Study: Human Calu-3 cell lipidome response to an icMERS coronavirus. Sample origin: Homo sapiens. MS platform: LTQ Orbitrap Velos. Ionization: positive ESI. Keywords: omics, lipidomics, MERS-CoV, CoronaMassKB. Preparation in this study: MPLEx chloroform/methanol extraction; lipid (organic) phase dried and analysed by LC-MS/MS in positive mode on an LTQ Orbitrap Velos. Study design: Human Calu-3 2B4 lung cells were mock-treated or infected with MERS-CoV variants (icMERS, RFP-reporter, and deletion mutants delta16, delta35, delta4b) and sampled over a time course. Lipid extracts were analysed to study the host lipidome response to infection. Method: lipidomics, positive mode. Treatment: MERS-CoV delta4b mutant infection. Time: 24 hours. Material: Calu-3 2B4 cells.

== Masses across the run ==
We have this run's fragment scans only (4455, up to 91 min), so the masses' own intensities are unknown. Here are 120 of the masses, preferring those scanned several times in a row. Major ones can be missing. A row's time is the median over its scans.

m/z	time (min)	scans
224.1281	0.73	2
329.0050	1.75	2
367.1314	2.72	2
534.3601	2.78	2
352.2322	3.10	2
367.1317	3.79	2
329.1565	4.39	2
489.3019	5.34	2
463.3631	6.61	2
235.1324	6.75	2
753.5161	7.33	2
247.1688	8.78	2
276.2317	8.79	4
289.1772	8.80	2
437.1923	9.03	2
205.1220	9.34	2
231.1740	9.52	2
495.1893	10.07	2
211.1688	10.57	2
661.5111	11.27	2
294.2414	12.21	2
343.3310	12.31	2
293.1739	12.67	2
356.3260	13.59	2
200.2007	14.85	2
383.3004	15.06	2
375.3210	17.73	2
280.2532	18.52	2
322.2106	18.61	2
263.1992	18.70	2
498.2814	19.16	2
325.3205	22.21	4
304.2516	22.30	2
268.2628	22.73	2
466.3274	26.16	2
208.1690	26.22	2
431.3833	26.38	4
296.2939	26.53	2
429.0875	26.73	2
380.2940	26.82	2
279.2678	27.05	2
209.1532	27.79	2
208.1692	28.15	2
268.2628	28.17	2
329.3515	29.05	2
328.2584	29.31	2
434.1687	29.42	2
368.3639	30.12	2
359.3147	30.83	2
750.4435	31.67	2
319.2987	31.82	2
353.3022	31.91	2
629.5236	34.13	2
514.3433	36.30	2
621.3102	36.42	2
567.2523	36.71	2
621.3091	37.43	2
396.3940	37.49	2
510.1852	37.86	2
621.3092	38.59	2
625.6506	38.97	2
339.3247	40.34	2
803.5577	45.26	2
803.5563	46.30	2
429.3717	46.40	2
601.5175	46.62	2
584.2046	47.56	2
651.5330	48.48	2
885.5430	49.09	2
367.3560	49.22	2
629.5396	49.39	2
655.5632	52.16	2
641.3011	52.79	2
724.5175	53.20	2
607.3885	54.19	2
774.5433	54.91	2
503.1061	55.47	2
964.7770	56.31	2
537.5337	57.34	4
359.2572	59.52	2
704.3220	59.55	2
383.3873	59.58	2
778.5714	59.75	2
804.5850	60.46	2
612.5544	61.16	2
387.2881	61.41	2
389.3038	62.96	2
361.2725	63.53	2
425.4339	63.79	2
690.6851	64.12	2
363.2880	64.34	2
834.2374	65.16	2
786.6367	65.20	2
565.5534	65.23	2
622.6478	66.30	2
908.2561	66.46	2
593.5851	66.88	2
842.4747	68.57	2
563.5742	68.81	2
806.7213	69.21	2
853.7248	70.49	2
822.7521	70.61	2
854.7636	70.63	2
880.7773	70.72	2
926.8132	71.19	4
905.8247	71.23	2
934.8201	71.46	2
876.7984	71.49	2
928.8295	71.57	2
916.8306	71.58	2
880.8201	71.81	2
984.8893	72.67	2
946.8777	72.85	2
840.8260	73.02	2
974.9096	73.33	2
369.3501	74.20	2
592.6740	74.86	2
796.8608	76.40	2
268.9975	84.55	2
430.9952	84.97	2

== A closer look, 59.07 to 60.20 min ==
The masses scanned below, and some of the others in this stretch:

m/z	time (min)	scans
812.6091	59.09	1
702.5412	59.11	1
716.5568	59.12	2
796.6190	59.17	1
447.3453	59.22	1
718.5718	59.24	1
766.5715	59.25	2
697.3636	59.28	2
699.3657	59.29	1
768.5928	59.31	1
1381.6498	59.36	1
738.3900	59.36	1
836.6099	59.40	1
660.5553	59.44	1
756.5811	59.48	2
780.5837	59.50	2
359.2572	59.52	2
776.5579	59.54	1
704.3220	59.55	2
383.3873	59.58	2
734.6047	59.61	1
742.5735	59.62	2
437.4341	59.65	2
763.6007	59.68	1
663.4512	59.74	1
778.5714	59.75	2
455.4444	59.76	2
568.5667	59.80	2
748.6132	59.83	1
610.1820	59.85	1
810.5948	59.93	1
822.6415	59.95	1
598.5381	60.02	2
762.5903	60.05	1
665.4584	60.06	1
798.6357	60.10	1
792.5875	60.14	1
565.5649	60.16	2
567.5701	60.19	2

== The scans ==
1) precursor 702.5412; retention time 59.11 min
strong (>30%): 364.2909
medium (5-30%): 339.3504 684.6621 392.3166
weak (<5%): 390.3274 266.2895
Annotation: Composition C39H77NO7P+; not identified further. A better scan would help confirm this.

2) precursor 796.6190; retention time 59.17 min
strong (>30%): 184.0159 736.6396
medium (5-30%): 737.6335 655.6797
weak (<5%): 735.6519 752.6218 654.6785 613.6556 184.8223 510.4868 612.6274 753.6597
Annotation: Best ion formula, uncertain: C44H88NNaO7P+. This ion alone may not settle the call. (p = 0.51)

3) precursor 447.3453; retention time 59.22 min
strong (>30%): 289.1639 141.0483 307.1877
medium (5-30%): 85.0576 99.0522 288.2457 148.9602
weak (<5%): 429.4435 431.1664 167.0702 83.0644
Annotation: Best ion formula, uncertain: C28H47O4+. Much of the strong signal is not assigned to this ion.

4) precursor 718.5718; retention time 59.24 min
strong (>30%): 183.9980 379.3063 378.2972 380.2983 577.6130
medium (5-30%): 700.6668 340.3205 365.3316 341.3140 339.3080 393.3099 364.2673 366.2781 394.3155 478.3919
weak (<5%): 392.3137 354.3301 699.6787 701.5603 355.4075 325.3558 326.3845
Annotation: Best ion formula, uncertain: C40H81NO7P+. A better scan would help confirm this.

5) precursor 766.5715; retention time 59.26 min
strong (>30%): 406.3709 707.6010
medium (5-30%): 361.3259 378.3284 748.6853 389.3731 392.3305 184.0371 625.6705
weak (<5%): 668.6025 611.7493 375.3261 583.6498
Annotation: Best ion formula, uncertain: C44H81NO7P+. (p = 0.84) Class: Glycerophospholipids. A better scan would help confirm this.

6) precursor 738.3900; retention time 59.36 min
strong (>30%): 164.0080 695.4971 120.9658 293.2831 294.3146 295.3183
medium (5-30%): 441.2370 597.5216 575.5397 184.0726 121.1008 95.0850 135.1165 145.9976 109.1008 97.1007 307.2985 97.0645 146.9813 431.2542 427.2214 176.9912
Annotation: By mass alone: 135.1165 C10H15+, 121.1008 C9H13+, 109.1008 C8H13+, 97.1007 C7H13+, 95.0850 C7H11+.

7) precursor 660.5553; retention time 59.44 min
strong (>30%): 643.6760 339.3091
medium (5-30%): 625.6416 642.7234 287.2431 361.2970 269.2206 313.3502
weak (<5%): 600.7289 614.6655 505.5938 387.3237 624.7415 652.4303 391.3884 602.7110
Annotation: Composition C41H74NO5+; not identified further. A better scan would help confirm this. Much of the strong signal is not assigned to this ion.

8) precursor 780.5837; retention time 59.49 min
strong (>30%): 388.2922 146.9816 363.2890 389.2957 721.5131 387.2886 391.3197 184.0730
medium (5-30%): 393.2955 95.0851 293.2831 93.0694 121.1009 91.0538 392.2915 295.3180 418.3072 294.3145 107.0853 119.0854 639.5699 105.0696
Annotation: Mass differences fit C3H9N to 721.5131. Best ion formula, uncertain: C45H83NO7P+. A better scan would help confirm this. (p = 0.68)

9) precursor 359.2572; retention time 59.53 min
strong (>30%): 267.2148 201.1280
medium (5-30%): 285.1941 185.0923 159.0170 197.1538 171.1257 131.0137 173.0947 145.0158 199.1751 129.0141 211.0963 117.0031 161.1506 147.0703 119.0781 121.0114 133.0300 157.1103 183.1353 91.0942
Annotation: Assigned ions: 201.1280 C14H17O+, 197.1538 C12H21O2+. Best ion formula, uncertain: C23H35O3+. Much of the strong signal is not assigned to this ion.

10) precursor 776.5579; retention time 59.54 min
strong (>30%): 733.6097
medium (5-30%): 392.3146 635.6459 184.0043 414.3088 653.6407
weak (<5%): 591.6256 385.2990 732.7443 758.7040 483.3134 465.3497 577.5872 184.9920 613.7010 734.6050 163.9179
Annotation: Best ion formula, uncertain: C45H79NO7P+. A better scan would help confirm this. Much of the strong signal is not assigned to this ion.

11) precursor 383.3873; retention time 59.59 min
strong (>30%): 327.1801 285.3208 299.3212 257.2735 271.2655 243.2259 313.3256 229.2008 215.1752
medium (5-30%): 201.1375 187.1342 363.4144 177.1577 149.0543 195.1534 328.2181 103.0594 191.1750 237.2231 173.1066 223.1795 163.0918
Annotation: Best ion formula, uncertain: C25H51O2+. A better scan would help confirm this. Much of the strong signal is not assigned to this ion.

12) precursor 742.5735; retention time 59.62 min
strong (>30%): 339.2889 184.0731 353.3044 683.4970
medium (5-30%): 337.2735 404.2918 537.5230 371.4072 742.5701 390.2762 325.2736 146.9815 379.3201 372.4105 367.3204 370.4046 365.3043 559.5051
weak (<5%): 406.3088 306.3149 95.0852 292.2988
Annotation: Fragment formulas: 339.2889 C21H39O3+, 184.0731 C5H15NO4P+. Best ion formula, uncertain: C42H81NO7P+.

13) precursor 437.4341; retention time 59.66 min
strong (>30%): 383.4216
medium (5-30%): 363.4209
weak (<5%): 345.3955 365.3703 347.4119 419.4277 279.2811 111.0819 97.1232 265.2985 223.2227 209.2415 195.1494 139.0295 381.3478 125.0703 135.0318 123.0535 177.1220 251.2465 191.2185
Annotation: Best ion formula, uncertain: C29H57O2+. This ion alone may not settle the call.

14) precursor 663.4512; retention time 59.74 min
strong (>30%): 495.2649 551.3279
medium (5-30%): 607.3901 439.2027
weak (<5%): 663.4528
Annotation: Mass differences fit C4H8 to 607.3901. [M+H]+ of C42H63O4P; probably Tris(2,4-di-tert-butylphenyl)phosphate, CC(C)(C)c1ccc(OP(=O)(Oc2ccc(C(C)(C)C)cc2C(C)(C)C)Oc2ccc(C(C)(C)C)cc2C(C)(C)C)c(C(C)(C)C)c1 or a near isomer. (p = 0.75). Class: Organic phosphoric acids and derivatives.
Ranked candidates for C42H63O4P [M+H]+: 40% Tris(2,4-di-tert-butylphenyl)phosphate, CC(C)(C)c1ccc(OP(=O)(Oc2ccc(C(C)(C)C)cc2C(C)(C)C)Oc2ccc(C(C)(C)C)cc2C(C)(C)C)c(C(C)(C)C)c1 | 4% tris(3,5-ditert-butylphenyl) phosphate, CC(C)(C)c1cc(OP(=O)(Oc2cc(C(C)(C)C)cc(C(C)(C)C)c2)Oc2cc(C(C)(C)C)cc(C(C)(C)C)c2)cc(C(C)(C)C)c1 | 56% not listed

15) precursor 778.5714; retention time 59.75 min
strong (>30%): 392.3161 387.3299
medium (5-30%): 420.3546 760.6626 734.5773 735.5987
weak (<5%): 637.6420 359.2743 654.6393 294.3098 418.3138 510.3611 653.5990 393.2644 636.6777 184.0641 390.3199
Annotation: Best ion formula, uncertain: C45H81NO7P+.

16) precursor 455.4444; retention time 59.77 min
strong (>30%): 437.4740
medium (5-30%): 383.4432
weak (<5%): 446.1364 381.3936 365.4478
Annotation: Best ion formula, uncertain: C29H59O3+. A better scan would help confirm this. Much of the strong signal is not assigned to this ion.

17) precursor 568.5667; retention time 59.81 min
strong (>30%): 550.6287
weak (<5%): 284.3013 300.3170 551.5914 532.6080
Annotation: Reads as inorganic or metal-containing ion. (p = 0.65)

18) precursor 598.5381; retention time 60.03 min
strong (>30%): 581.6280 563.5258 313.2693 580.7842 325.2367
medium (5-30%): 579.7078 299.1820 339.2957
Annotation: Best ion formula, uncertain: C36H72NO5+.

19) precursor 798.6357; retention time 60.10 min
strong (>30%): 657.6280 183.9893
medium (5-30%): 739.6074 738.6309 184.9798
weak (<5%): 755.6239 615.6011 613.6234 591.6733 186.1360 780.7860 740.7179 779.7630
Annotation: Best ion formula, uncertain: C46H89NO7P+. A better scan would help confirm this.

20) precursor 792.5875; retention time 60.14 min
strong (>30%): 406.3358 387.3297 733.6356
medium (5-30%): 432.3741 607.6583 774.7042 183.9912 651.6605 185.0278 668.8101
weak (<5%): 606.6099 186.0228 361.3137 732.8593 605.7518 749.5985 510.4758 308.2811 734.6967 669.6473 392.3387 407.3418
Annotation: Likely the lipid PC 38:4 (C46H84NO8P, [M+H-H2O]+). (p = 0.74)

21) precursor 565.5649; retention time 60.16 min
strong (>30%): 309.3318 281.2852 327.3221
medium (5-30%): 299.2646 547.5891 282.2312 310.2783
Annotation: Composition C36H73N2O2+; not identified further. A better scan would help confirm this. Much of the strong signal is not assigned to this ion.

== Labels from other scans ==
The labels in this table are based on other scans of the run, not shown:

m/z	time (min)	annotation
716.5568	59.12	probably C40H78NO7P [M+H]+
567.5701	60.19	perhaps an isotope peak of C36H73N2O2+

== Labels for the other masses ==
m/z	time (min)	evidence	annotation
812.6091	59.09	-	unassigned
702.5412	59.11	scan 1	probably C39H77NO7P+
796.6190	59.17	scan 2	tentatively C44H88NNaO7P+
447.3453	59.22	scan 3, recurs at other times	tentatively C28H47O4+ (the spectrum may be mixed) (perhaps background, or a peak's tail)
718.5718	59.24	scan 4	tentatively C40H81NO7P+
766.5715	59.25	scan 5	tentatively C44H81NO7P+
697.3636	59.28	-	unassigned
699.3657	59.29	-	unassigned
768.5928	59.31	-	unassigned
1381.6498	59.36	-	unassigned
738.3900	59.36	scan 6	unassigned
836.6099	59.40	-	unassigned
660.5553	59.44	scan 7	probably C41H74NO5+ (the spectrum may be mixed)
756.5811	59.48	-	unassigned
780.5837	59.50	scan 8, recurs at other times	tentatively C45H83NO7P+ (perhaps background, or a peak's tail)
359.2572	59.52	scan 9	tentatively C23H35O3+ (the spectrum may be mixed)
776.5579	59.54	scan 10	tentatively C45H79NO7P+ (the spectrum may be mixed)
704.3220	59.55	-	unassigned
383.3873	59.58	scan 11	tentatively C25H51O2+ (the spectrum may be mixed)
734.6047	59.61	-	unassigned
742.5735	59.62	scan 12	tentatively C42H81NO7P+
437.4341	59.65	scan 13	tentatively C29H57O2+
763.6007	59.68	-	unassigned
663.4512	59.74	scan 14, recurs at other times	likely Tris(2,4-di-tert-butylphenyl)phosphate or an isomer, C42H63O4P [M+H]+, usually a lab contaminant (perhaps background, or a peak's tail)
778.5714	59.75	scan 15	tentatively C45H81NO7P+
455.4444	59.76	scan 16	tentatively C29H59O3+ (the spectrum may be mixed)
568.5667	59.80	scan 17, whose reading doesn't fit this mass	unassigned
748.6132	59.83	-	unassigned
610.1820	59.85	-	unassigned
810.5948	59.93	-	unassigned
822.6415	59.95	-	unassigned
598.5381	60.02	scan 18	tentatively C36H72NO5+
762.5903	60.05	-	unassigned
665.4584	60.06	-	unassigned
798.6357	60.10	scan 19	tentatively C46H89NO7P+
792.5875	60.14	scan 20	likely PC 38:4, C46H84NO8P [M+H-H2O]+
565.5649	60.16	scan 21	probably C36H73N2O2+ (the spectrum may be mixed)